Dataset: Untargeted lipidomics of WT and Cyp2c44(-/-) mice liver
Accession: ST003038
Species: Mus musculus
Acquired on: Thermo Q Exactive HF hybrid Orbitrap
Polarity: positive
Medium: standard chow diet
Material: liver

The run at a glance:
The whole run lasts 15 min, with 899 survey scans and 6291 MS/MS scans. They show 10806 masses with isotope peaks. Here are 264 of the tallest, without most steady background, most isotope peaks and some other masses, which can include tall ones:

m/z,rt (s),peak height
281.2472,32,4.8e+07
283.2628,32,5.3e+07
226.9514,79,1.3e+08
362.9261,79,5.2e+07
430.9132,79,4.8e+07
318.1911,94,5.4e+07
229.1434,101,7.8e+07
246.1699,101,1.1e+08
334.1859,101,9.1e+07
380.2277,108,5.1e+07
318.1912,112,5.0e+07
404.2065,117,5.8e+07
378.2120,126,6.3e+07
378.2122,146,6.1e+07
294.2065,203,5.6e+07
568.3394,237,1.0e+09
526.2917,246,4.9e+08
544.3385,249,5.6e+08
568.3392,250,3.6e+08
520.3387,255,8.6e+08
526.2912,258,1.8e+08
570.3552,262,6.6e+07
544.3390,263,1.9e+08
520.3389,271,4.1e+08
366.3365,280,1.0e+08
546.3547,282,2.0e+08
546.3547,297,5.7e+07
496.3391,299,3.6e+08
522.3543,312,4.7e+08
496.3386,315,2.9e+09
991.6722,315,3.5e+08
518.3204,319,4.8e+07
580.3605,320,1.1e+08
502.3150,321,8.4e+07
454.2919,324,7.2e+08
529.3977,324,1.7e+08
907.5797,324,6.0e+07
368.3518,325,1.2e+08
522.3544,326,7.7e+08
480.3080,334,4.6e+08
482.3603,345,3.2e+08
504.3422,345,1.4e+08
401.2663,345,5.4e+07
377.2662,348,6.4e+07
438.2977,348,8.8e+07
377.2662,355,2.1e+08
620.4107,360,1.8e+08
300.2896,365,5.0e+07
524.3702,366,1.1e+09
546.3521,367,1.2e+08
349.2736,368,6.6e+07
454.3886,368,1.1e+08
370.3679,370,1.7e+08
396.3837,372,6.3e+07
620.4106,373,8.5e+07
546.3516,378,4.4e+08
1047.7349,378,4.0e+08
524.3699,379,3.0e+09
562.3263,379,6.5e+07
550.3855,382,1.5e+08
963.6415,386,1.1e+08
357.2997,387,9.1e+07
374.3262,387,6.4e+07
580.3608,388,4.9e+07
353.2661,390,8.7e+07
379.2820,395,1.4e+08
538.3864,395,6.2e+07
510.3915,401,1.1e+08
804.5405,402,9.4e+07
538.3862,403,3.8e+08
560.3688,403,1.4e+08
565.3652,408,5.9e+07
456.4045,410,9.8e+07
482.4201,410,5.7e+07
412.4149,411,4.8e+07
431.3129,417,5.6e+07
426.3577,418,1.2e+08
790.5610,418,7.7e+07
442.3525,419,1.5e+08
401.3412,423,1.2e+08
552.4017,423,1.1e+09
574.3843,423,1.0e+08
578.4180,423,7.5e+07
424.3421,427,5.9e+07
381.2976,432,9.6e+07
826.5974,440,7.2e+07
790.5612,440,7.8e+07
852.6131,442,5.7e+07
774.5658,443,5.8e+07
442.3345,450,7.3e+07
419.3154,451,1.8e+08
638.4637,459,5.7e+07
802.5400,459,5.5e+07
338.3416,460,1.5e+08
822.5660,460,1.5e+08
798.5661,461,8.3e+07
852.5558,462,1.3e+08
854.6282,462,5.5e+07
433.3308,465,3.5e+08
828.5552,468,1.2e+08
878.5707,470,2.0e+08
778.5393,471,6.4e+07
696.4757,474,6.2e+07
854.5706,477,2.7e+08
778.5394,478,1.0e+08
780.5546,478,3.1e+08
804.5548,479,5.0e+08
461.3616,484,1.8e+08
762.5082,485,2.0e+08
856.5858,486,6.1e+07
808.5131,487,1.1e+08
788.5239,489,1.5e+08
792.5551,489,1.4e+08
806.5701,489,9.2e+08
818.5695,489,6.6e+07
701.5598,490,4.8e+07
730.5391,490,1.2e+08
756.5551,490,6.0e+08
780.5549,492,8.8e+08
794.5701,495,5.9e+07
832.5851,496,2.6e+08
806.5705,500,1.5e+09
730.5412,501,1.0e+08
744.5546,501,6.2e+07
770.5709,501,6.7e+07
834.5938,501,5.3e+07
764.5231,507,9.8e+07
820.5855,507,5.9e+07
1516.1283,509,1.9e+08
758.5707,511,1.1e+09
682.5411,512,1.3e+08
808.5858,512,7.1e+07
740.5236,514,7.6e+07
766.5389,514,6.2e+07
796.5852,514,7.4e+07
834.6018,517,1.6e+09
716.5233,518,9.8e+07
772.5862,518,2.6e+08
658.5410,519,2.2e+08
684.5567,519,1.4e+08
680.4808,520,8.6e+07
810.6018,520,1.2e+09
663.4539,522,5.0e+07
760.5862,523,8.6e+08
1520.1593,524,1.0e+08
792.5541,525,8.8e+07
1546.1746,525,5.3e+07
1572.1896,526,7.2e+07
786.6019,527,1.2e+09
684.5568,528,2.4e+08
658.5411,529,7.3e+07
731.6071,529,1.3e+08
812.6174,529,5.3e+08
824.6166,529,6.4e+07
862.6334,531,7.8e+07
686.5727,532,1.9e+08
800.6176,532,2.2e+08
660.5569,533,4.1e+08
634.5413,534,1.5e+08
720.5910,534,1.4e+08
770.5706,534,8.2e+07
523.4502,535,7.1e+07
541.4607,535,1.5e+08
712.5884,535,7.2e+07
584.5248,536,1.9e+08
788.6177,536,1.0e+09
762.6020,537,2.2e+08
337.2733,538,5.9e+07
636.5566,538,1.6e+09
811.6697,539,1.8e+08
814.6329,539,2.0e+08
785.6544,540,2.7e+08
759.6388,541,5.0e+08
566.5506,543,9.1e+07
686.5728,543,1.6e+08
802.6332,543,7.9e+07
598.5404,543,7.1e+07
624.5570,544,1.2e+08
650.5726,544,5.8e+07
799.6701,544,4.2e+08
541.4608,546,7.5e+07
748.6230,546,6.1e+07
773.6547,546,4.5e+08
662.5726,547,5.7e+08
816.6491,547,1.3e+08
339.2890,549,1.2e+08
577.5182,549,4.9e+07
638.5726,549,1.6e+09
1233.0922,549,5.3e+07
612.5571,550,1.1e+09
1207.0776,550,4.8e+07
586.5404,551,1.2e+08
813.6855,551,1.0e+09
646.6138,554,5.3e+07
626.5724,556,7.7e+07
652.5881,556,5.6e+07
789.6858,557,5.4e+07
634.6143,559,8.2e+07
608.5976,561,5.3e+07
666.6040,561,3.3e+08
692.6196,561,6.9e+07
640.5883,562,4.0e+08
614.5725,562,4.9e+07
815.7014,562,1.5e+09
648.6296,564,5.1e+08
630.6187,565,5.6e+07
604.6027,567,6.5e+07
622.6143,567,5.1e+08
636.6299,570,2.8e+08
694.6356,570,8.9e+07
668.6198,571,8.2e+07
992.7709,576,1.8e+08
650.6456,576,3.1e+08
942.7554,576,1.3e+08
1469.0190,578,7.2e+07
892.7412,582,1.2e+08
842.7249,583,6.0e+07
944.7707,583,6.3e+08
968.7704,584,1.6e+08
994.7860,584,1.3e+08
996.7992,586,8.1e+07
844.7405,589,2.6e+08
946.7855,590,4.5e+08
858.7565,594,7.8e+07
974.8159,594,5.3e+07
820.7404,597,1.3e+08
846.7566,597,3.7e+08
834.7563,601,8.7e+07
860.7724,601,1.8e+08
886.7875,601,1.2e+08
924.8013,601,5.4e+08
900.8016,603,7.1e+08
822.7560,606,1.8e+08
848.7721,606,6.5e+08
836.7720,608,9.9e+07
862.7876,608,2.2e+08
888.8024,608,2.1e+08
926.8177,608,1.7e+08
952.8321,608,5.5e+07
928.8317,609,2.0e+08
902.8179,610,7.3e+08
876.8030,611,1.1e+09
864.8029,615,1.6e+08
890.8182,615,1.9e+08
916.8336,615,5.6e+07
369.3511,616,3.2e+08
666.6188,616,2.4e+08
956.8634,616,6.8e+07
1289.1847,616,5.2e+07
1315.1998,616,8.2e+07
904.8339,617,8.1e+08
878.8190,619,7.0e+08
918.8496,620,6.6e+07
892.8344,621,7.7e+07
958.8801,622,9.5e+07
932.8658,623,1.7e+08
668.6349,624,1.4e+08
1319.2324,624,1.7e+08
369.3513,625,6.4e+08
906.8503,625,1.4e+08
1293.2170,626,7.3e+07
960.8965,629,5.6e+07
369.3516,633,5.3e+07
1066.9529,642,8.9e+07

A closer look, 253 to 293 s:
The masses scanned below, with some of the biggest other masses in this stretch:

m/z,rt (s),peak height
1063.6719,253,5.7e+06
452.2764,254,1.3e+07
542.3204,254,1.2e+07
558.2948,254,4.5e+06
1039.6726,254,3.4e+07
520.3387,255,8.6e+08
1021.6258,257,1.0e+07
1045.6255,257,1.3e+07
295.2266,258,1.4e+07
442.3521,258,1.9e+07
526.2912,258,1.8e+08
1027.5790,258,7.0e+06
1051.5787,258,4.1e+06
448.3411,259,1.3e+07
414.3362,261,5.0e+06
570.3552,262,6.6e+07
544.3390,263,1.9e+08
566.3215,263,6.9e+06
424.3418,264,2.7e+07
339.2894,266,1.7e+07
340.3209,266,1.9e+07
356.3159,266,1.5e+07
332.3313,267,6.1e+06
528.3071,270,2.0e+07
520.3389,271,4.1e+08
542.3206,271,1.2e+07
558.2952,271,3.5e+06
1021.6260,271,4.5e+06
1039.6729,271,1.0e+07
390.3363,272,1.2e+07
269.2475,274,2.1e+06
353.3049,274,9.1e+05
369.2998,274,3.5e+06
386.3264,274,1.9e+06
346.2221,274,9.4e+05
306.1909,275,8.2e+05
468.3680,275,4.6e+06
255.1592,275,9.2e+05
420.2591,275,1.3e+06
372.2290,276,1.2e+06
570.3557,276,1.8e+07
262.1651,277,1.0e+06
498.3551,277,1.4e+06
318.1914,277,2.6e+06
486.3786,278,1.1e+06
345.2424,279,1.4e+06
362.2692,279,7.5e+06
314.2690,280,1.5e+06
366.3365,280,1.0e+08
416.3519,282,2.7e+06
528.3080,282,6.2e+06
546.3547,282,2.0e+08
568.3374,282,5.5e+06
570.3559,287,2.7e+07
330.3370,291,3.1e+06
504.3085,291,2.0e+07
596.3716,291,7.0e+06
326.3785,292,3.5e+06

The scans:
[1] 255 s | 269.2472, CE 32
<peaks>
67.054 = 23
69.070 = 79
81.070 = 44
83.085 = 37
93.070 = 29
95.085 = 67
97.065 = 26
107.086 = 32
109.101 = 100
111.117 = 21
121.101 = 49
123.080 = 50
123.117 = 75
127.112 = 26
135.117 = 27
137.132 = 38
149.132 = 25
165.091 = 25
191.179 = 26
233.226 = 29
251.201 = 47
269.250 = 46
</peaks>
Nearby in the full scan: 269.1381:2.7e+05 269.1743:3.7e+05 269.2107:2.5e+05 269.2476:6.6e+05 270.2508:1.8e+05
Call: Ion C17H33O2+, likely [M+H]+ of C17H32O2; structure open. (p = 0.83) The spectrum may be mixed.
Peak assignments: 67.054 C5H7+ | 69.070 C5H9+ | 81.070 C6H9+ | 83.085 C6H11+ | 93.070 C7H9+ | 95.085 C7H11+ | 97.065 C6H9O+ | 107.086 C8H11+ | 109.101 C8H13+ | 111.117 C8H15+ | 127.112 C8H15O+ | 135.117 C10H15+ | 137.132 C10H17+ | 191.179 C14H23+ | 233.226 C17H29+
Structure candidates for C17H32O2 [M+H]+, most likely first: CC(O)CC1C(C)(O)CCC2C(C)(C)CCCC21C: 0.16 | not listed: 0.84

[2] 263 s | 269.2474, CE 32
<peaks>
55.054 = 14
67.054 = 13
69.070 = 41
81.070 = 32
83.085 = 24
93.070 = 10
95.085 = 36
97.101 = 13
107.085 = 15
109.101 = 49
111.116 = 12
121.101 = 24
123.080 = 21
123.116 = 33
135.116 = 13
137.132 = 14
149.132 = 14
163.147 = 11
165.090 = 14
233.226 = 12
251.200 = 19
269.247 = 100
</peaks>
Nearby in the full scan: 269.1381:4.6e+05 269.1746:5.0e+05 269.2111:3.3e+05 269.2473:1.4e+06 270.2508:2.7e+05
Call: Ion C17H33O2+, likely [M+H]+ of C17H32O2; structure open. (p = 0.83) The spectrum may be mixed.
Peak assignments: 55.054 C4H7+ | 67.054 C5H7+ | 69.070 C5H9+ | 81.070 C6H9+ | 83.085 C6H11+ | 93.070 C7H9+ | 95.085 C7H11+ | 97.101 C7H13+ | 107.085 C8H11+ | 109.101 C8H13+ | 111.116 C8H15+ | 135.116 C10H15+ | 137.132 C10H17+ | 233.226 C17H29+ | 269.247 C17H33O2+ (precursor)
Structure candidates for C17H32O2 [M+H]+, most likely first: CC(O)CC1C(C)(O)CCC2C(C)(C)CCCC21C: 0.16 | not listed: 0.84

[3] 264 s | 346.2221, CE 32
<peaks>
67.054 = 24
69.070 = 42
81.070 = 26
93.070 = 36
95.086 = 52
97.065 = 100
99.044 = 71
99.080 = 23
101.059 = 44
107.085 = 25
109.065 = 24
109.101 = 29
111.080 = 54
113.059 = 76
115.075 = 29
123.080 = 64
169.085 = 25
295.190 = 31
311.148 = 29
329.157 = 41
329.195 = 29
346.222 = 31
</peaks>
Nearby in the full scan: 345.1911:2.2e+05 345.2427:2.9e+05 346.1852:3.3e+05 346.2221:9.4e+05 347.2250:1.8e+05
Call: Composition C17H32NO6+; not identified further. (p = 0.96).
Peak assignments: 67.054 C5H7+ | 69.070 C5H9+ | 81.070 C6H9+ | 93.070 C7H9+ | 95.086 C7H11+ | 97.065 C6H9O+ | 99.044 C5H7O2+ | 99.080 C6H11O+ | 101.059 C5H9O2+ | 107.085 C8H11+ | 109.065 C7H9O+ | 109.101 C8H13+ | 111.080 C7H11O+ | 113.059 C6H9O2+ | 115.075 C6H11O2+ | 169.085 C9H13O3+ | 329.195 C17H29O6+ | 346.222 C17H32NO6+ (precursor)

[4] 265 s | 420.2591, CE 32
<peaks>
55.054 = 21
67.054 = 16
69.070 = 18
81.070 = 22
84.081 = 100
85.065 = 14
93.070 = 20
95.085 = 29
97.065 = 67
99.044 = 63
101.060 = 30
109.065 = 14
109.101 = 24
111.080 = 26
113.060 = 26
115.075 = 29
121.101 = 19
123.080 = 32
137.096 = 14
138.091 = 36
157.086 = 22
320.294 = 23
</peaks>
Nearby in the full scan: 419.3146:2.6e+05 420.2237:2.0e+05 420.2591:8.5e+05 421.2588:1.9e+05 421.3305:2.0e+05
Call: Tentative composition C20H38NO8+. (p = 0.54).
Peak assignments: 55.054 C4H7+ | 67.054 C5H7+ | 69.070 C5H9+ | 81.070 C6H9+ | 85.065 C5H9O+ | 93.070 C7H9+ | 95.085 C7H11+ | 97.065 C6H9O+ | 99.044 C5H7O2+ | 101.060 C5H9O2+ | 109.065 C7H9O+ | 109.101 C8H13+ | 111.080 C7H11O+ | 113.060 C6H9O2+ | 115.075 C6H11O2+ | 137.096 C9H13O+ | 157.086 C8H13O3+

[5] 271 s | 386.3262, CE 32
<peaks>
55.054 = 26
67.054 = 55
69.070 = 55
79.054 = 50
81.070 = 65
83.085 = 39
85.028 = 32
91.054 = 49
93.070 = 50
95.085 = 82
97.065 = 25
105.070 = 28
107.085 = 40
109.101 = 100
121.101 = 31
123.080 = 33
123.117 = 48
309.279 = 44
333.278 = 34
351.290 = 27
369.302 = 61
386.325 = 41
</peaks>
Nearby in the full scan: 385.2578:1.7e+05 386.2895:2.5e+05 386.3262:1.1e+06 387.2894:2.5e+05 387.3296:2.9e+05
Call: Composition C22H44NO4+; not identified further. (p = 0.99).
Peak assignments: 55.054 C4H7+ | 67.054 C5H7+ | 69.070 C5H9+ | 79.054 C6H7+ | 81.070 C6H9+ | 83.085 C6H11+ | 85.028 C4H5O2+ | 91.054 C7H7+ | 93.070 C7H9+ | 95.085 C7H11+ | 97.065 C6H9O+ | 105.070 C8H9+ | 107.085 C8H11+ | 109.101 C8H13+ | 309.279 C20H37O2+ | 333.278 C22H37O2+ | 351.290 C22H39O3+ | 386.325 C22H44NO4+ (precursor)

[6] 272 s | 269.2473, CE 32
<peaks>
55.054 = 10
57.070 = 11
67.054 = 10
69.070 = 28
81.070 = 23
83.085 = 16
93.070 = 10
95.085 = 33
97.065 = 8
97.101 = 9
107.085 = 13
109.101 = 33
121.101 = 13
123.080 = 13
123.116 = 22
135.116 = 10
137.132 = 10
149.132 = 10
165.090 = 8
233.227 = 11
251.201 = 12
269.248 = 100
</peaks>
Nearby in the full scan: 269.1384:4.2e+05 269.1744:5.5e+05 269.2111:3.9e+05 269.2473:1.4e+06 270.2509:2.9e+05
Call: Composition C17H33O2+; not identified further. (p = 1.00).
Peak assignments: 55.054 C4H7+ | 57.070 C4H9+ | 67.054 C5H7+ | 69.070 C5H9+ | 81.070 C6H9+ | 83.085 C6H11+ | 93.070 C7H9+ | 95.085 C7H11+ | 97.065 C6H9O+ | 97.101 C7H13+ | 107.085 C8H11+ | 109.101 C8H13+ | 135.116 C10H15+ | 137.132 C10H17+ | 233.227 C17H29+ | 269.248 C17H33O2+ (precursor)

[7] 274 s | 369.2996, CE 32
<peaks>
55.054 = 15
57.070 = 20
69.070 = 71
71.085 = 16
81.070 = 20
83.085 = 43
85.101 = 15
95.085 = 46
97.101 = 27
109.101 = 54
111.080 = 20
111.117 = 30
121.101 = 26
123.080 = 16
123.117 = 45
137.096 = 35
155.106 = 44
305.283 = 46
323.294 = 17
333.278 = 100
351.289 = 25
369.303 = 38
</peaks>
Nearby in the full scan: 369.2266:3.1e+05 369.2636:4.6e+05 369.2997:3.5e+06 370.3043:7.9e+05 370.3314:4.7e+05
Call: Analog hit: FA 18:2 | [M+H]+ | delta +88.0524 | +C4H8O2. Likely C22H40O4, observed as [M+H]+. The formula is firmer than the structure.
Peak assignments: 57.070 C4H9+ | 69.070 C5H9+ | 71.085 C5H11+ | 81.070 C6H9+ | 83.085 C6H11+ | 85.101 C6H13+ | 95.085 C7H11+ | 97.101 C7H13+ | 109.101 C8H13+ | 111.080 C7H11O+ | 111.117 C8H15+ | 137.096 C9H13O+ | 155.106 C9H15O2+ | 333.278 C22H37O2+ | 351.289 C22H39O3+ | 369.303 C22H41O4+ (precursor)

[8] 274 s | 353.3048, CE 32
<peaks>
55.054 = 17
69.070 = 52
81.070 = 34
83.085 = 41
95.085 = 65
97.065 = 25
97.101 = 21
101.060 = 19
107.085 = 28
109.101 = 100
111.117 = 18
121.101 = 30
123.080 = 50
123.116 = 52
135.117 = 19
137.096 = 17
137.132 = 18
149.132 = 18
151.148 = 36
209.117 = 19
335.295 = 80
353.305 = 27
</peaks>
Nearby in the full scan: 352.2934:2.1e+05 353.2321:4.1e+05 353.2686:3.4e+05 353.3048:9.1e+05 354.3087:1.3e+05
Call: Composition C22H41O3+; not identified further. (p = 0.99).
Peak assignments: 55.054 C4H7+ | 69.070 C5H9+ | 81.070 C6H9+ | 83.085 C6H11+ | 95.085 C7H11+ | 97.065 C6H9O+ | 97.101 C7H13+ | 101.060 C5H9O2+ | 107.085 C8H11+ | 109.101 C8H13+ | 111.117 C8H15+ | 135.117 C10H15+ | 137.096 C9H13O+ | 137.132 C10H17+ | 149.132 C11H17+ | 151.148 C11H19+ | 335.295 C22H39O2+ | 353.305 C22H41O3+ (precursor)

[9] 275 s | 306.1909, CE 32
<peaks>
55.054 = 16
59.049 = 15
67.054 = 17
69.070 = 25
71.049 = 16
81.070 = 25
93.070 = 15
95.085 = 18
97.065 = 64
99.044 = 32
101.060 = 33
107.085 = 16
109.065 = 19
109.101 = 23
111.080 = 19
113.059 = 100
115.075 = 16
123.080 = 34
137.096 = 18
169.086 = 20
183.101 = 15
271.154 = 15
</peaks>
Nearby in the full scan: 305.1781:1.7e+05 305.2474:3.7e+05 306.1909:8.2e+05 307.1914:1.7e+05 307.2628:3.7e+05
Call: Ion C14H28NO6+, likely [M+NH4]+ of C14H24O6; structure open. (p = 0.79).
Peak assignments: 55.054 C4H7+ | 59.049 C3H7O+ | 67.054 C5H7+ | 69.070 C5H9+ | 71.049 C4H7O+ | 81.070 C6H9+ | 93.070 C7H9+ | 95.085 C7H11+ | 97.065 C6H9O+ | 99.044 C5H7O2+ | 101.060 C5H9O2+ | 107.085 C8H11+ | 109.065 C7H9O+ | 109.101 C8H13+ | 111.080 C7H11O+ | 113.059 C6H9O2+ | 115.075 C6H11O2+ | 137.096 C9H13O+ | 271.154 C14H23O5+

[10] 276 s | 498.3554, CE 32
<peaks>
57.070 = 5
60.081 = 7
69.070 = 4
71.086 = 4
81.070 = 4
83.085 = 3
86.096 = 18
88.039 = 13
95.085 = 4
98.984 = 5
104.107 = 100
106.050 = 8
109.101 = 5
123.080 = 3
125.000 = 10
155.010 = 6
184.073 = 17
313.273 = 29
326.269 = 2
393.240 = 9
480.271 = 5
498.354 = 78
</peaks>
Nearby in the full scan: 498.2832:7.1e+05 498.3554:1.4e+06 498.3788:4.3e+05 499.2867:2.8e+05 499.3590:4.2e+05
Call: Ion C24H53NO7P+, likely [M+H]+ of C24H52NO7P; structure open. (p = 0.71) Class: Glycerophospholipids. The spectrum may be mixed.
Peak assignments: 57.070 C4H9+ | 60.081 C3H10N+ | 69.070 C5H9+ | 86.096 C5H12N+ | 88.039 C3H6NO2+ | 95.085 C7H11+ | 98.984 H4O4P+ | 104.107 C5H14NO+ | 106.050 C3H8NO3+ | 109.101 C8H13+ | 125.000 C2H6O4P+ | 155.010 C3H8O5P+ | 184.073 C5H15NO4P+ | 313.273 C19H37O3+ | 498.354 C24H53NO7P+ (precursor)

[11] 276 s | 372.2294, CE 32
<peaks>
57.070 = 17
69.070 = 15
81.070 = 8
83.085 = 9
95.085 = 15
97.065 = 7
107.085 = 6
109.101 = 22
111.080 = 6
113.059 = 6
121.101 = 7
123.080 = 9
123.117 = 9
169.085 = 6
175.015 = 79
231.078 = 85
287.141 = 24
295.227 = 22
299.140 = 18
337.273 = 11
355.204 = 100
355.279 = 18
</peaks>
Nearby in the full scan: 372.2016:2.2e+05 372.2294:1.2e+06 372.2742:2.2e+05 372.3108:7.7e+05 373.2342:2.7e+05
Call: Small ions: 109.101 C8H13+, 107.085 C8H11+, 95.085 C7H11+, 83.085 C6H11+, 81.070 C6H9+, 69.070 C5H9+, 57.070 C4H9+. Candidate ion formulas, none certain: C19H35NO4P+, score 0.16. The spectrum may be mixed.

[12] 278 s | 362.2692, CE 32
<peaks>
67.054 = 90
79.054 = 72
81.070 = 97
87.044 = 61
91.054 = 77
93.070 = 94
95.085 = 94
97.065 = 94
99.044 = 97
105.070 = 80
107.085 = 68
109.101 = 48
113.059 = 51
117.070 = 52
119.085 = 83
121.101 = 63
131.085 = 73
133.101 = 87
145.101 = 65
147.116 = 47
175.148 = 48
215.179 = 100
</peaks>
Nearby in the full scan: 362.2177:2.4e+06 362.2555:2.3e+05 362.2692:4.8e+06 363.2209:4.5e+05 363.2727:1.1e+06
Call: Composition C22H36NO3+; not identified further. (p = 0.99).
Peak assignments: 67.054 C5H7+ | 79.054 C6H7+ | 81.070 C6H9+ | 87.044 C4H7O2+ | 91.054 C7H7+ | 93.070 C7H9+ | 95.085 C7H11+ | 97.065 C6H9O+ | 99.044 C5H7O2+ | 105.070 C8H9+ | 107.085 C8H11+ | 109.101 C8H13+ | 113.059 C6H9O2+ | 117.070 C9H9+ | 119.085 C9H11+ | 131.085 C10H11+ | 133.101 C10H13+ | 145.101 C11H13+ | 147.116 C11H15+ | 175.148 C13H19+ | 215.179 C16H23+

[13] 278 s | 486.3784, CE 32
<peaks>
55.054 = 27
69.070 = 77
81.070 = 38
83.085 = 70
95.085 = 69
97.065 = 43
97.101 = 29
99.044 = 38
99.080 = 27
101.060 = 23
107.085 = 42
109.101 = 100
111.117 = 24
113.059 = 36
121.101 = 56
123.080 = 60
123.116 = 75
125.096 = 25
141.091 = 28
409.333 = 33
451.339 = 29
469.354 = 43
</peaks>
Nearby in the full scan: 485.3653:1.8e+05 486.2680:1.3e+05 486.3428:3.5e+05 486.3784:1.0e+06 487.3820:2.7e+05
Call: Tentative composition C27H52NO6+. (p = 0.86).
Peak assignments: 55.054 C4H7+ | 69.070 C5H9+ | 81.070 C6H9+ | 83.085 C6H11+ | 95.085 C7H11+ | 97.065 C6H9O+ | 97.101 C7H13+ | 99.044 C5H7O2+ | 99.080 C6H11O+ | 101.060 C5H9O2+ | 107.085 C8H11+ | 109.101 C8H13+ | 111.117 C8H15+ | 113.059 C6H9O2+ | 125.096 C8H13O+ | 141.091 C8H13O2+ | 409.333 C25H45O4+ | 451.339 C27H47O5+ | 469.354 C27H49O6+

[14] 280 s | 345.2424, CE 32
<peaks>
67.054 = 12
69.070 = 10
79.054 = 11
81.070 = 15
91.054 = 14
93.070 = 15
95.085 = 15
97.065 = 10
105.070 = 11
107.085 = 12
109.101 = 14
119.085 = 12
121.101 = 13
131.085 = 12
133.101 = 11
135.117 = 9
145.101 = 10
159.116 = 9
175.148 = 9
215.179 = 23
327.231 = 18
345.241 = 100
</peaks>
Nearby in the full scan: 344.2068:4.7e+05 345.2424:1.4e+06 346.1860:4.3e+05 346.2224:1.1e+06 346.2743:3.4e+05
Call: Composition C22H33O3+; not identified further. (p = 1.00).
Peak assignments: 67.054 C5H7+ | 69.070 C5H9+ | 79.054 C6H7+ | 81.070 C6H9+ | 91.054 C7H7+ | 93.070 C7H9+ | 95.085 C7H11+ | 97.065 C6H9O+ | 105.070 C8H9+ | 107.085 C8H11+ | 109.101 C8H13+ | 119.085 C9H11+ | 131.085 C10H11+ | 133.101 C10H13+ | 135.117 C10H15+ | 145.101 C11H13+ | 159.116 C12H15+ | 175.148 C13H19+ | 215.179 C16H23+ | 327.231 C22H31O2+ | 345.241 C22H33O3+ (precursor)

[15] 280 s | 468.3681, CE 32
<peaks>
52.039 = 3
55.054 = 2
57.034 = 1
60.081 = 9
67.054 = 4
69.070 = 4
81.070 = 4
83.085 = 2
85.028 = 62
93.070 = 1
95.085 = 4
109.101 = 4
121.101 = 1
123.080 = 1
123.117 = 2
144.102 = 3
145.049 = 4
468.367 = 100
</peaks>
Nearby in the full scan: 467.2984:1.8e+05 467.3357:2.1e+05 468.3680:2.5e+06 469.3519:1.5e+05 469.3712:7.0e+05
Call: Fragments are those of a acylcarnitine. Mass fits CAR 20:2;O, C27H49NO5, as [M+H]+.
Peak assignments: 60.081 C3H10N+ | 67.054 C5H7+ | 69.070 C5H9+ | 81.070 C6H9+ | 85.028 C4H5O2+ | 95.085 C7H11+ | 109.101 C8H13+ | 144.102 C7H14NO2+ | 145.049 C6H9O4+ | 468.367 C27H50NO5+ (precursor)

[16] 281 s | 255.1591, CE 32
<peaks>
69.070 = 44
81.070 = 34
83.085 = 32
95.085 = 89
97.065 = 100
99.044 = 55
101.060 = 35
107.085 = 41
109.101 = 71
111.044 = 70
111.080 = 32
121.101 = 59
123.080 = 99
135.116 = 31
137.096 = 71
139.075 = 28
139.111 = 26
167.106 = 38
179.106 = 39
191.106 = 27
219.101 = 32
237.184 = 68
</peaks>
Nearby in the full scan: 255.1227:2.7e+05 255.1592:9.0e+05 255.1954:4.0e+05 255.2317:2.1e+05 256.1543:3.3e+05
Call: Composition C14H23O4+; not identified further. (p = 0.94).
Peak assignments: 69.070 C5H9+ | 81.070 C6H9+ | 83.085 C6H11+ | 95.085 C7H11+ | 97.065 C6H9O+ | 99.044 C5H7O2+ | 101.060 C5H9O2+ | 107.085 C8H11+ | 109.101 C8H13+ | 111.044 C6H7O2+ | 111.080 C7H11O+ | 135.116 C10H15+ | 137.096 C9H13O+ | 139.075 C8H11O2+ | 139.111 C9H15O+ | 167.106 C10H15O2+ | 179.106 C11H15O2+ | 191.106 C12H15O2+

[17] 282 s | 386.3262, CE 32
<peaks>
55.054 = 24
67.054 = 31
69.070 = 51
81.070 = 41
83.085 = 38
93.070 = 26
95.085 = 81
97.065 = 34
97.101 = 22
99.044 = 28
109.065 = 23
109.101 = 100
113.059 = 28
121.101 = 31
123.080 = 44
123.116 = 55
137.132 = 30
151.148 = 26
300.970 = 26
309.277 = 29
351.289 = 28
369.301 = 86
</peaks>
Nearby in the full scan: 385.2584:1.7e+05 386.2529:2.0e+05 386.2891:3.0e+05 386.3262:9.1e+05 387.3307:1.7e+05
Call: Elutes with scan 7, and the two masses fit one molecule, C22H40O4, as [M+H]+ there and [M+NH4]+ here. The ion is then C22H44NO4+.
Peak assignments: 55.054 C4H7+ | 67.054 C5H7+ | 69.070 C5H9+ | 81.070 C6H9+ | 83.085 C6H11+ | 93.070 C7H9+ | 95.085 C7H11+ | 97.065 C6H9O+ | 97.101 C7H13+ | 99.044 C5H7O2+ | 109.065 C7H9O+ | 109.101 C8H13+ | 113.059 C6H9O2+ | 137.132 C10H17+ | 151.148 C11H19+ | 309.277 C20H37O2+ | 351.289 C22H39O3+ | 369.301 C22H41O4+

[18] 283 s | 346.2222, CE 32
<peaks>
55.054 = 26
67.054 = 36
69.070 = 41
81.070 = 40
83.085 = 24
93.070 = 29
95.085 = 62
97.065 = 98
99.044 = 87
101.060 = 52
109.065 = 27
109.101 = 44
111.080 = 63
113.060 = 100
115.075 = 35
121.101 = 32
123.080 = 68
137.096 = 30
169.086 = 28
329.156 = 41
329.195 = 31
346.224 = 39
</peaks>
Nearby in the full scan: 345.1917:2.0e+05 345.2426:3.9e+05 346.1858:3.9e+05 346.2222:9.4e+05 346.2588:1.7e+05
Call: Composition C17H32NO6+; not identified further. (p = 0.96).
Peak assignments: 55.054 C4H7+ | 67.054 C5H7+ | 69.070 C5H9+ | 81.070 C6H9+ | 83.085 C6H11+ | 93.070 C7H9+ | 95.085 C7H11+ | 97.065 C6H9O+ | 99.044 C5H7O2+ | 101.060 C5H9O2+ | 109.065 C7H9O+ | 109.101 C8H13+ | 111.080 C7H11O+ | 113.060 C6H9O2+ | 115.075 C6H11O2+ | 137.096 C9H13O+ | 169.086 C9H13O3+ | 329.195 C17H29O6+ | 346.224 C17H32NO6+ (precursor)

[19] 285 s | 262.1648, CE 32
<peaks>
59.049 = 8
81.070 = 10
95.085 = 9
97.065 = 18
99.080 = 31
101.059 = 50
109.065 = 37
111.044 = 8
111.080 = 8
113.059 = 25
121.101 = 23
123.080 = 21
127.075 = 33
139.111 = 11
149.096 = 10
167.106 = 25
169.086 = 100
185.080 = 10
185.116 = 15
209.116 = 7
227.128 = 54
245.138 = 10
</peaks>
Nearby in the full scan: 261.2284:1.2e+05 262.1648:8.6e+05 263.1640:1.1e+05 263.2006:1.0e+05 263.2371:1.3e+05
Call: Composition C12H24NO5+; not identified further. (p = 1.00).
Peak assignments: 59.049 C3H7O+ | 81.070 C6H9+ | 95.085 C7H11+ | 97.065 C6H9O+ | 99.080 C6H11O+ | 101.059 C5H9O2+ | 109.065 C7H9O+ | 111.044 C6H7O2+ | 111.080 C7H11O+ | 113.059 C6H9O2+ | 127.075 C7H11O2+ | 139.111 C9H15O+ | 149.096 C10H13O+ | 167.106 C10H15O2+ | 169.086 C9H13O3+ | 185.080 C9H13O4+ | 185.116 C10H17O3+ | 209.116 C12H17O3+ | 227.128 C12H19O4+ | 245.138 C12H21O5+

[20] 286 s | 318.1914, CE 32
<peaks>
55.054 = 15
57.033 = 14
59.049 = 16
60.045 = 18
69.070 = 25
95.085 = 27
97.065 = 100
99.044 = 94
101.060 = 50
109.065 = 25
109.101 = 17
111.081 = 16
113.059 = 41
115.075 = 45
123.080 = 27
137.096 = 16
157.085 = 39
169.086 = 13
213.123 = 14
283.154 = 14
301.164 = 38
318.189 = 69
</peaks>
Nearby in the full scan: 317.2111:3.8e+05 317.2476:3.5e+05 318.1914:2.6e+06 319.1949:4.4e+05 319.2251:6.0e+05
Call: Composition C15H28NO6+; not identified further. (p = 0.98).
Peak assignments: 55.054 C4H7+ | 57.033 C3H5O+ | 59.049 C3H7O+ | 69.070 C5H9+ | 95.085 C7H11+ | 97.065 C6H9O+ | 99.044 C5H7O2+ | 101.060 C5H9O2+ | 109.065 C7H9O+ | 109.101 C8H13+ | 111.081 C7H11O+ | 113.059 C6H9O2+ | 115.075 C6H11O2+ | 137.096 C9H13O+ | 157.085 C8H13O3+ | 169.086 C9H13O3+ | 283.154 C15H23O5+ | 301.164 C15H25O6+ | 318.189 C15H28NO6+ (precursor)

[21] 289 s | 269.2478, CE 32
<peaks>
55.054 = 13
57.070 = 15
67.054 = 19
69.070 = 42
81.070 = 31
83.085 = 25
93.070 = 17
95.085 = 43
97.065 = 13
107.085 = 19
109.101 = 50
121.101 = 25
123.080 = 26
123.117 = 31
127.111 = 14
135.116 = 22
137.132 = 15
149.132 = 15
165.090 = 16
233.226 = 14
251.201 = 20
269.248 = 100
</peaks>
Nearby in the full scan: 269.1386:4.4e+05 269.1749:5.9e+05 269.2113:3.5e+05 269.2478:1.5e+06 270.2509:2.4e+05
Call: Composition C17H33O2+; not identified further. (p = 1.00).
Peak assignments: 55.054 C4H7+ | 57.070 C4H9+ | 67.054 C5H7+ | 69.070 C5H9+ | 81.070 C6H9+ | 83.085 C6H11+ | 93.070 C7H9+ | 95.085 C7H11+ | 97.065 C6H9O+ | 107.085 C8H11+ | 109.101 C8H13+ | 127.111 C8H15O+ | 135.116 C10H15+ | 137.132 C10H17+ | 233.226 C17H29+ | 269.248 C17H33O2+ (precursor)

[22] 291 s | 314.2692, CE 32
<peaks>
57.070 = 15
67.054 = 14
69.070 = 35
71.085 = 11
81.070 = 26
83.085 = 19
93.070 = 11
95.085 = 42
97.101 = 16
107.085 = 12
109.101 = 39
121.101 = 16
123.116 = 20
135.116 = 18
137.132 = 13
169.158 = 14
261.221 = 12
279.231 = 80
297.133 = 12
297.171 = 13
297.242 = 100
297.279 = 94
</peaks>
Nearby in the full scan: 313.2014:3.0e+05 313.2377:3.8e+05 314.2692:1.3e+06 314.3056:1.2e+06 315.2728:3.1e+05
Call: Ion C18H36NO3+, likely [M+NH4]+ of C18H32O3; structure open. (p = 0.92).
Peak assignments: 57.070 C4H9+ | 67.054 C5H7+ | 69.070 C5H9+ | 71.085 C5H11+ | 81.070 C6H9+ | 83.085 C6H11+ | 93.070 C7H9+ | 95.085 C7H11+ | 97.101 C7H13+ | 107.085 C8H11+ | 109.101 C8H13+ | 135.116 C10H15+ | 137.132 C10H17+ | 169.158 C11H21O+ | 261.221 C18H29O+ | 279.231 C18H31O2+ | 297.242 C18H33O3+

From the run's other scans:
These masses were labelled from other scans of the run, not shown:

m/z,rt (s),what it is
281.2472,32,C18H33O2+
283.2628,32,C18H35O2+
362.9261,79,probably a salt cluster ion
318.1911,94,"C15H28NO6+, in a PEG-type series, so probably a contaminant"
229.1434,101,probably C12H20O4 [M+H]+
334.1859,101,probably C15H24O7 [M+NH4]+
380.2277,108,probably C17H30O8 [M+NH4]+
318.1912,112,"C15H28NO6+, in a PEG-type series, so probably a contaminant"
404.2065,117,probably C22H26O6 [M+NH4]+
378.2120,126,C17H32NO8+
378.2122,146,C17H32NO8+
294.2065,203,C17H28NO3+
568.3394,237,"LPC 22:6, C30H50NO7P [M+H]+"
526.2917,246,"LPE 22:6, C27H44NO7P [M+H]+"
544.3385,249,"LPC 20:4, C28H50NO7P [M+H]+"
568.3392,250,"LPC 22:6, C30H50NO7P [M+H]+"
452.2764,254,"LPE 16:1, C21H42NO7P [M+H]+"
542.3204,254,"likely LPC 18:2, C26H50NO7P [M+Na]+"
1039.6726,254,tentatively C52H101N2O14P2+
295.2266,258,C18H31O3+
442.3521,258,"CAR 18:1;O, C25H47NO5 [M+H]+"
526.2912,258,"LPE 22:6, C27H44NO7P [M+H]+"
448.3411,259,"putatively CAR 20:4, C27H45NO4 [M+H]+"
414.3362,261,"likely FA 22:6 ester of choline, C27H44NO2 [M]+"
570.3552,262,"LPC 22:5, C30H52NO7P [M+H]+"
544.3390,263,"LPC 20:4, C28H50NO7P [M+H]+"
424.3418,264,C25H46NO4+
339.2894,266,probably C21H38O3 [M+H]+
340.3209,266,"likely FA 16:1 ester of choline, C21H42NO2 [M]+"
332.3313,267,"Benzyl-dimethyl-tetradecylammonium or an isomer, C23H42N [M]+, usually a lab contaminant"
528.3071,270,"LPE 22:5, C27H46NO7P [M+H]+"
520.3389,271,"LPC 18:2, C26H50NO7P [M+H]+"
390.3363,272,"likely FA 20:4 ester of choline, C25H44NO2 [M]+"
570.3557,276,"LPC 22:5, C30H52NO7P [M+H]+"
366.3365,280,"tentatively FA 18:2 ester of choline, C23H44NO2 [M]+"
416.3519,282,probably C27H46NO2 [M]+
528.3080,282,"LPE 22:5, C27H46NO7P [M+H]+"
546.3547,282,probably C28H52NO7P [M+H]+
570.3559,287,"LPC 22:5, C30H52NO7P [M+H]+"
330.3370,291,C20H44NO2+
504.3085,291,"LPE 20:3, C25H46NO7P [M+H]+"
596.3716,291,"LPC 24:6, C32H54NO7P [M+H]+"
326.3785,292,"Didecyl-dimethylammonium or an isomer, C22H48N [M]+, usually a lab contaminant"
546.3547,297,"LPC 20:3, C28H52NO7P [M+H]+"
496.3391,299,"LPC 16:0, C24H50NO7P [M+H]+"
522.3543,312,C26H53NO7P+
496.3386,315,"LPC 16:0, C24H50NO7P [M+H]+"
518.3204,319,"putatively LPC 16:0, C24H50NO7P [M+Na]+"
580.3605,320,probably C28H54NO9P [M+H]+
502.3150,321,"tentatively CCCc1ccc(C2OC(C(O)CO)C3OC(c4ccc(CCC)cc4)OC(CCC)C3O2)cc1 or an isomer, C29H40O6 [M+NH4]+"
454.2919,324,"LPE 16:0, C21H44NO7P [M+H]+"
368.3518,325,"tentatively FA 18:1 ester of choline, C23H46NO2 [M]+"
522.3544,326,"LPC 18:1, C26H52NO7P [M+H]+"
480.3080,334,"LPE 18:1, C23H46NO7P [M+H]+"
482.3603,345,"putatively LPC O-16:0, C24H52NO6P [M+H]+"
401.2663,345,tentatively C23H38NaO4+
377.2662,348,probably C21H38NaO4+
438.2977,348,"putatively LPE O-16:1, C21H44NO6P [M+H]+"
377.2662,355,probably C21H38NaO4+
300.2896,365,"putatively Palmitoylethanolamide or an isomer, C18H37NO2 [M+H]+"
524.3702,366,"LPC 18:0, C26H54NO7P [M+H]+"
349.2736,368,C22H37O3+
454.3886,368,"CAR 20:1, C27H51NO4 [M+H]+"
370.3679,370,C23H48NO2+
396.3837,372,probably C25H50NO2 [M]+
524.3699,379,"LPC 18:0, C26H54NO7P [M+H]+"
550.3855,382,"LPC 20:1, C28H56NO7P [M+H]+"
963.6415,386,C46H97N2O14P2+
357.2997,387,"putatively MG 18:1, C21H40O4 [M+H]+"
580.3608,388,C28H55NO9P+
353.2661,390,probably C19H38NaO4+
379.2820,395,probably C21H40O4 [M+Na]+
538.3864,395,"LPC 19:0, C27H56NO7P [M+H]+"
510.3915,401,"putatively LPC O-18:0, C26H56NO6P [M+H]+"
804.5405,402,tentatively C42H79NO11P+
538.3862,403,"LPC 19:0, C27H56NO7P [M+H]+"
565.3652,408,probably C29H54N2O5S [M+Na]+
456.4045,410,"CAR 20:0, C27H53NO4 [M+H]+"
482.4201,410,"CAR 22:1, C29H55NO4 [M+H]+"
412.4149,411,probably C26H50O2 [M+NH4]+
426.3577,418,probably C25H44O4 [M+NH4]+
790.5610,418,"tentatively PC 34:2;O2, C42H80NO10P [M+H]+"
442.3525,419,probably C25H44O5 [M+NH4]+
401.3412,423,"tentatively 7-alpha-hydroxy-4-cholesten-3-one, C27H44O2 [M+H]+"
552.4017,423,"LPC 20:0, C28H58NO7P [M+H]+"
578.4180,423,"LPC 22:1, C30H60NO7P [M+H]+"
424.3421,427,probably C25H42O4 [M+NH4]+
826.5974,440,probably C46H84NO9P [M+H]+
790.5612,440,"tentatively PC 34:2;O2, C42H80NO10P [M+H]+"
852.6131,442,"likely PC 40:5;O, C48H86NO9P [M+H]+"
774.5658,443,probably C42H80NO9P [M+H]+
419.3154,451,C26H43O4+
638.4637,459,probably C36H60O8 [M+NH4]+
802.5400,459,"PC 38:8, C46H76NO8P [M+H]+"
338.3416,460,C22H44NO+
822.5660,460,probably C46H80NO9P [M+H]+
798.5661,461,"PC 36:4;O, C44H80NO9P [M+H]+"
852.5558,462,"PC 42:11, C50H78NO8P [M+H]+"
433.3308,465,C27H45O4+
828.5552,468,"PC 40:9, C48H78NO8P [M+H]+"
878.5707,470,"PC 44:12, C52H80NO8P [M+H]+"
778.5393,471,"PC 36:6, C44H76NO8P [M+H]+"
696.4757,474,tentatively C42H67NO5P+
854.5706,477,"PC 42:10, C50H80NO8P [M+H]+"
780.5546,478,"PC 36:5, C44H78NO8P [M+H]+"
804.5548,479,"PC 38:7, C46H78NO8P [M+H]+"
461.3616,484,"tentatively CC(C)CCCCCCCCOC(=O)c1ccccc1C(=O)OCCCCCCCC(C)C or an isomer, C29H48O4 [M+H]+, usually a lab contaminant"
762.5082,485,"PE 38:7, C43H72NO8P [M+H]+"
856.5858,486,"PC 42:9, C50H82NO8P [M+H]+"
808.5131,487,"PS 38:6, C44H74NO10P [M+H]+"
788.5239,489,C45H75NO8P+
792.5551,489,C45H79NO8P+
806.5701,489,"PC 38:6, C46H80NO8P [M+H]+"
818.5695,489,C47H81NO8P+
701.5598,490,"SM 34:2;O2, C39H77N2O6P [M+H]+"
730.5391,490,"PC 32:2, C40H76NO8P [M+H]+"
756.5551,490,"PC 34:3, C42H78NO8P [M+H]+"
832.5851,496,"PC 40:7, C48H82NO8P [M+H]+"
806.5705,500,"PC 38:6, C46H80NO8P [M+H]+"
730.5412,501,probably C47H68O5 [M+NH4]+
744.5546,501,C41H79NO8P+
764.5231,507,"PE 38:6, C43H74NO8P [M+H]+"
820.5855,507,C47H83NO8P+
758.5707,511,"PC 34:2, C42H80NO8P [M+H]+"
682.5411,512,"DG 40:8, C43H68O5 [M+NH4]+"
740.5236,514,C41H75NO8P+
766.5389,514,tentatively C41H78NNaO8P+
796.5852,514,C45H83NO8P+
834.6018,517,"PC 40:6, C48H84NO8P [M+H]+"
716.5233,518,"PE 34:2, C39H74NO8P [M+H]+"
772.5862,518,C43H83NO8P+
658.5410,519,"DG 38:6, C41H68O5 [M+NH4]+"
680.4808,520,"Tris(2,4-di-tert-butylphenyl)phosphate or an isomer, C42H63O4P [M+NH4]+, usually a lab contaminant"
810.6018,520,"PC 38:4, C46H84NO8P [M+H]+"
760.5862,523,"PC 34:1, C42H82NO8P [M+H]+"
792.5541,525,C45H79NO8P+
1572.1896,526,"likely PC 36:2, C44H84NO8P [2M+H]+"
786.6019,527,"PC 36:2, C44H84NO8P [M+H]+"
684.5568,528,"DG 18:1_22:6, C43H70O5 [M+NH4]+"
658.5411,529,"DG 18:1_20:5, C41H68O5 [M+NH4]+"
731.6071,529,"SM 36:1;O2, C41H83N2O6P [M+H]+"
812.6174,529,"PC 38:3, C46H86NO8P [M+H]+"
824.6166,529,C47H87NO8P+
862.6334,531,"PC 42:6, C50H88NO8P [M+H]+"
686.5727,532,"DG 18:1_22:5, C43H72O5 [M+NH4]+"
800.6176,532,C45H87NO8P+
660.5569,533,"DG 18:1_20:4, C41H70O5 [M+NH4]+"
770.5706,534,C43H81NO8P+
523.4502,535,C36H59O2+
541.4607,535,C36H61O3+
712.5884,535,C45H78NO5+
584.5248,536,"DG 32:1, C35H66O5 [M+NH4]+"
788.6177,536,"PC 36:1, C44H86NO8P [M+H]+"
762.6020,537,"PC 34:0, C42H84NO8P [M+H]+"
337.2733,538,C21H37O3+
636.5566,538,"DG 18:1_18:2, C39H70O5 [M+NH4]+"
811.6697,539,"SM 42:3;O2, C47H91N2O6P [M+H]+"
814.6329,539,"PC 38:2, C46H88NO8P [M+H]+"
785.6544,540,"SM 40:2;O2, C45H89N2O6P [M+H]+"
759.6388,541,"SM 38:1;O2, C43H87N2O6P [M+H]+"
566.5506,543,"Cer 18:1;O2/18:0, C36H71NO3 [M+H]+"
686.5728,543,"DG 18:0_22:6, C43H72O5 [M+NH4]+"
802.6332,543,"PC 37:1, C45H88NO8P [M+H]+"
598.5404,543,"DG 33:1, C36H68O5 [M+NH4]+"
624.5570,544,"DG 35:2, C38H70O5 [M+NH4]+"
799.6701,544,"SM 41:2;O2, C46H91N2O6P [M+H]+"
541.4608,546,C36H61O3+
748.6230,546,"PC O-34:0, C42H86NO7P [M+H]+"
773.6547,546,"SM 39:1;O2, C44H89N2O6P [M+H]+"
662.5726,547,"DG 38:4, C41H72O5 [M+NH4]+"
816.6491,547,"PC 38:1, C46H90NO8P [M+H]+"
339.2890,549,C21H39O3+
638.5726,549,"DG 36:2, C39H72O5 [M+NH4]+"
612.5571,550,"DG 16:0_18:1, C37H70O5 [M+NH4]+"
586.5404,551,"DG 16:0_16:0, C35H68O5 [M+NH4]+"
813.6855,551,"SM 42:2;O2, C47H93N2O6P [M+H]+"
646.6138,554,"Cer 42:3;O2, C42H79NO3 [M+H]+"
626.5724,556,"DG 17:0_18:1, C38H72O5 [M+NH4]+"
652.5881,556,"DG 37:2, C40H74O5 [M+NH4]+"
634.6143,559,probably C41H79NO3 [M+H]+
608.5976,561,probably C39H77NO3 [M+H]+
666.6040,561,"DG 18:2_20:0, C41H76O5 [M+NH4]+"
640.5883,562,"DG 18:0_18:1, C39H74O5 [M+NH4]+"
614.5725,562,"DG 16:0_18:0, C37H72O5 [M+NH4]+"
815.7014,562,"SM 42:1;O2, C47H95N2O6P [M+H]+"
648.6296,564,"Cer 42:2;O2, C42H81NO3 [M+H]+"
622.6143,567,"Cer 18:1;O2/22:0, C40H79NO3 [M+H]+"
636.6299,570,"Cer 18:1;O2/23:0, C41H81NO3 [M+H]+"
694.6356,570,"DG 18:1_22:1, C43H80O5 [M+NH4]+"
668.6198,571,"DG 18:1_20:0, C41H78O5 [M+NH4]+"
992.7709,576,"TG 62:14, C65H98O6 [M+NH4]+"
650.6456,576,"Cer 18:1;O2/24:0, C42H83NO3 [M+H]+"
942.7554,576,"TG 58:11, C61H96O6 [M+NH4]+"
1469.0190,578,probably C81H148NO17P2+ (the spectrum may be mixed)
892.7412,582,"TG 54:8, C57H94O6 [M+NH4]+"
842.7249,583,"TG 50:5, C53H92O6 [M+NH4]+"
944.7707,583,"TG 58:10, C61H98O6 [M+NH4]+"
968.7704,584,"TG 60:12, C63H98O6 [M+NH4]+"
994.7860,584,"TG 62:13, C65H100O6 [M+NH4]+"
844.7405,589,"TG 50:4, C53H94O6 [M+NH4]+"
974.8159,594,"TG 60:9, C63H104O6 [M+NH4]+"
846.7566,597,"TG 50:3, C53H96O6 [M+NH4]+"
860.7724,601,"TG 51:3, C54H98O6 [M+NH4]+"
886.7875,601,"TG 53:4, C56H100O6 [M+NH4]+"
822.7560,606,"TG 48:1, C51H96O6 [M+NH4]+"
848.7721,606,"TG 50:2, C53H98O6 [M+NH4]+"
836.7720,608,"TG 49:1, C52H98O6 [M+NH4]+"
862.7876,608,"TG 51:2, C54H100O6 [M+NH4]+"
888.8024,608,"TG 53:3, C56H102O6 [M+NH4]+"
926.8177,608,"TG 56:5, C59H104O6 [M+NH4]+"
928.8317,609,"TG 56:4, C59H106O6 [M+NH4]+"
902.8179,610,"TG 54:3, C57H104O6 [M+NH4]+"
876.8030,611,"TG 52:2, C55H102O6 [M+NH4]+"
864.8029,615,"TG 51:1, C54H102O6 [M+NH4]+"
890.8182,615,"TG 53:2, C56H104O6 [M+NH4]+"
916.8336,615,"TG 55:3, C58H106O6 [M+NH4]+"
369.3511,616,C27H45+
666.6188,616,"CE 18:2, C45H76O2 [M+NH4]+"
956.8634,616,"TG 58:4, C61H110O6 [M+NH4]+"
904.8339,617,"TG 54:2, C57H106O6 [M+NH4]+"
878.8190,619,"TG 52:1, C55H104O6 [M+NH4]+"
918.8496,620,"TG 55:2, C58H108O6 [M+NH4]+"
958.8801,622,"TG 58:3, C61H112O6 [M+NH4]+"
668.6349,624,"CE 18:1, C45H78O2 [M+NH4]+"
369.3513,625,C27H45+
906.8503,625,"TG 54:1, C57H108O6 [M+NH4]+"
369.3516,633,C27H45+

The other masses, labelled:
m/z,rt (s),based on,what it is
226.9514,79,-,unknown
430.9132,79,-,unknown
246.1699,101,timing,probably [M+NH4]+ of the molecule that gives 229.1434 (C12H20O4)
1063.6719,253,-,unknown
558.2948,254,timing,probably [M+K]+ of the molecule that gives 542.3204 (likely LPC 18:2)
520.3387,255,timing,probably [M+H]+ of the molecule that gives 542.3204 (likely LPC 18:2)
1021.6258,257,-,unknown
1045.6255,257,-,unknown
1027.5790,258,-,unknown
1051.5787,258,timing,probably [2M+H]+ of the molecule that gives 526.2912 (LPE 22:6)
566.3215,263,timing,probably [M+Na]+ of the molecule that gives 544.3390 (LPC 20:4)
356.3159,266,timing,probably [M+NH4]+ of the molecule that gives 339.2894 (C21H38O3)
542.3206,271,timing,probably [M+Na]+ of the molecule that gives 520.3389 (LPC 18:2)
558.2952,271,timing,probably [M+K]+ of the molecule that gives 520.3389 (LPC 18:2)
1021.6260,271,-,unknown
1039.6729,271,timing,probably [2M+H]+ of the molecule that gives 520.3389 (LPC 18:2)
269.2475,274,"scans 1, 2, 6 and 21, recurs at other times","probably C17H32O2 [M+H]+ (the spectrum may be mixed) (perhaps background, or a peak's tail)"
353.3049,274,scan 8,C22H41O3+
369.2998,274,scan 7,probably C22H40O4 [M+H]+
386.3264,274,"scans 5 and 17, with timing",probably [M+NH4]+ of the molecule that gives 369.2998 (C22H40O4)
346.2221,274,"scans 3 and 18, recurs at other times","C17H32NO6+ (perhaps background, or a peak's tail)"
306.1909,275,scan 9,probably C14H24O6 [M+NH4]+
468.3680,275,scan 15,"CAR 20:2;O, C27H49NO5 [M+H]+"
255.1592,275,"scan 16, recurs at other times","C14H23O4+ (perhaps background, or a peak's tail)"
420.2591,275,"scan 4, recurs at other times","tentatively C20H38NO8+ (perhaps background, or a peak's tail)"
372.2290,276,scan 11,unknown
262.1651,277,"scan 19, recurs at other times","C12H24NO5+ (perhaps background, or a peak's tail)"
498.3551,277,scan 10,probably C24H52NO7P [M+H]+ (the spectrum may be mixed)
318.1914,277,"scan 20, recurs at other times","C15H28NO6+ (perhaps background, or a peak's tail)"
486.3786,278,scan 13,tentatively C27H52NO6+
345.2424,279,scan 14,C22H33O3+
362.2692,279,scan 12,C22H36NO3+
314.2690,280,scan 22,probably C18H32O3 [M+NH4]+
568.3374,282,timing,probably [M+Na]+ of the molecule that gives 546.3547 (C28H52NO7P)
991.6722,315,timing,probably [2M+H]+ of the molecule that gives 496.3386 (LPC 16:0)
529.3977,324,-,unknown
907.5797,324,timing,probably [2M+H]+ of the molecule that gives 454.2919 (LPE 16:0)
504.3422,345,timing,probably [M+Na]+ of the molecule that gives 482.3603 (putatively LPC O-16:0)
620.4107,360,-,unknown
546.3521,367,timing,probably [M+Na]+ of the molecule that gives 524.3702 (LPC 18:0)
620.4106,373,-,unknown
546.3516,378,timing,probably [M+Na]+ of the molecule that gives 524.3699 (LPC 18:0)
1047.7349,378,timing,probably [2M+H]+ of the molecule that gives 524.3699 (LPC 18:0)
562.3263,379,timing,probably [M+K]+ of the molecule that gives 524.3699 (LPC 18:0)
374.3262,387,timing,probably [M+NH4]+ of the molecule that gives 357.2997 (putatively MG 18:1)
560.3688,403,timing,probably [M+Na]+ of the molecule that gives 538.3862 (LPC 19:0)
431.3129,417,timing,probably [M+Na]+ of the molecule that gives 426.3577 (C25H44O4)
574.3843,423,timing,probably [M+Na]+ of the molecule that gives 552.4017 (LPC 20:0)
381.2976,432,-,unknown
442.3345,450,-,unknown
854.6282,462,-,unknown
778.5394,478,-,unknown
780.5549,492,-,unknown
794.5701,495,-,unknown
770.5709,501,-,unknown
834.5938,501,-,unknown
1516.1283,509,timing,probably [2M+H]+ of the molecule that gives 758.5707 (PC 34:2)
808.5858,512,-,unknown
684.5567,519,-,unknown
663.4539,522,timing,"probably [M+H]+ of the molecule that gives 680.4808 (Tris(2,4-di-tert-butylphenyl)phosphate or an isomer), usually a lab contaminant"
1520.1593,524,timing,probably [2M+H]+ of the molecule that gives 760.5862 (PC 34:1)
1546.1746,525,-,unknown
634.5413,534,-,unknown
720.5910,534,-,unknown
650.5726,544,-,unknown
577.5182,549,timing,probably [M+H-H2O]+ of the molecule that gives 612.5571 (DG 16:0_18:1)
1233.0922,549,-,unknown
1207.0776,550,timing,probably [2M+NH4]+ of the molecule that gives 612.5571 (DG 16:0_18:1)
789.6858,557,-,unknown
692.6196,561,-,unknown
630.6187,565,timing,probably [M+H-H2O]+ of the molecule that gives 648.6296 (Cer 42:2;O2)
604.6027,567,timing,probably [M+H-H2O]+ of the molecule that gives 622.6143 (Cer 18:1;O2/22:0)
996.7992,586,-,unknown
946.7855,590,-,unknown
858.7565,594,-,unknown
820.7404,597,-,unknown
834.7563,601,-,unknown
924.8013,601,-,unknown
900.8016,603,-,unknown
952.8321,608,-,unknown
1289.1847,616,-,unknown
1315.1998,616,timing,probably [2M+NH4]+ of the molecule that gives 666.6188 (CE 18:2)
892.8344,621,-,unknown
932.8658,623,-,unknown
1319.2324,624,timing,probably [2M+NH4]+ of the molecule that gives 668.6349 (CE 18:1)
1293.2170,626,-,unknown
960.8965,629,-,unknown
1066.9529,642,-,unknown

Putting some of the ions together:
- At 101 s, 2 masses probably come from one molecule, C12H20O4: 229.1434 [M+H]+ and 246.1699 [M+NH4]+.
- At 254 s, 3 masses probably come from one molecule, likely LPC 18:2 (C26H50NO7P): 542.3204 [M+Na]+, 520.3387 [M+H]+ and 558.2948 [M+K]+.
- At 258 s, 2 masses probably come from one molecule, LPE 22:6 (C27H44NO7P): 526.2912 [M+H]+ and 1051.5787 [2M+H]+.
- At 263 s, 2 masses probably come from one molecule, LPC 20:4 (C28H50NO7P): 544.3390 [M+H]+ and 566.3215 [M+Na]+.
- At 266 s, 2 masses probably come from one molecule, C21H38O3: 339.2894 [M+H]+ and 356.3159 [M+NH4]+.
- At 271 s, 4 masses probably come from one molecule, LPC 18:2 (C26H50NO7P): 520.3389 [M+H]+, 542.3206 [M+Na]+, 558.2952 [M+K]+ and 1039.6729 [2M+H]+.
- At 274 s, 2 masses probably come from one molecule, C22H40O4: 369.2998 [M+H]+ and 386.3264 [M+NH4]+.
- At 282 s, 2 masses probably come from one molecule, C28H52NO7P: 546.3547 [M+H]+ and 568.3374 [M+Na]+.
- At 315 s, 2 masses probably come from one molecule, LPC 16:0 (C24H50NO7P): 496.3386 [M+H]+ and 991.6722 [2M+H]+.
- At 324 s, 2 masses probably come from one molecule, LPE 16:0 (C21H44NO7P): 454.2919 [M+H]+ and 907.5797 [2M+H]+.
- At 345 s, 2 masses probably come from one molecule, putatively LPC O-16:0 (C24H52NO6P): 482.3603 [M+H]+ and 504.3422 [M+Na]+.
- At 366 s, 2 masses probably come from one molecule, LPC 18:0 (C26H54NO7P): 524.3702 [M+H]+ and 546.3521 [M+Na]+.
- At 379 s, 4 masses probably come from one molecule, LPC 18:0 (C26H54NO7P): 524.3699 [M+H]+, 546.3516 [M+Na]+, 562.3263 [M+K]+ and 1047.7349 [2M+H]+.
- At 387 s, 2 masses probably come from one molecule, putatively MG 18:1 (C21H40O4): 357.2997 [M+H]+ and 374.3262 [M+NH4]+.
- At 403 s, 2 masses probably come from one molecule, LPC 19:0 (C27H56NO7P): 538.3862 [M+H]+ and 560.3688 [M+Na]+.
- At 418 s, 2 masses probably come from one molecule, C25H44O4: 426.3577 [M+NH4]+ and 431.3129 [M+Na]+.
- At 423 s, 2 masses probably come from one molecule, LPC 20:0 (C28H58NO7P): 552.4017 [M+H]+ and 574.3843 [M+Na]+.
- At 511 s, 2 masses probably come from one molecule, PC 34:2 (C42H80NO8P): 758.5707 [M+H]+ and 1516.1283 [2M+H]+.
- At 520 s, 2 masses probably come from one molecule, Tris(2,4-di-tert-butylphenyl)phosphate or an isomer (C42H63O4P), usually a lab contaminant: 680.4808 [M+NH4]+ and 663.4539 [M+H]+.
- At 523 s, 2 masses probably come from one molecule, PC 34:1 (C42H82NO8P): 760.5862 [M+H]+ and 1520.1593 [2M+H]+.
- At 550 s, 3 masses probably come from one molecule, DG 16:0_18:1 (C37H70O5): 612.5571 [M+NH4]+, 577.5182 [M+H-H2O]+ and 1207.0776 [2M+NH4]+.
- At 564 s, 2 masses probably come from one molecule, Cer 42:2;O2 (C42H81NO3): 648.6296 [M+H]+ and 630.6187 [M+H-H2O]+.
- At 567 s, 2 masses probably come from one molecule, Cer 18:1;O2/22:0 (C40H79NO3): 622.6143 [M+H]+ and 604.6027 [M+H-H2O]+.
- At 616 s, 2 masses probably come from one molecule, CE 18:2 (C45H76O2): 666.6188 [M+NH4]+ and 1315.1998 [2M+NH4]+.
- At 624 s, 2 masses probably come from one molecule, CE 18:1 (C45H78O2): 668.6349 [M+NH4]+ and 1319.2324 [2M+NH4]+.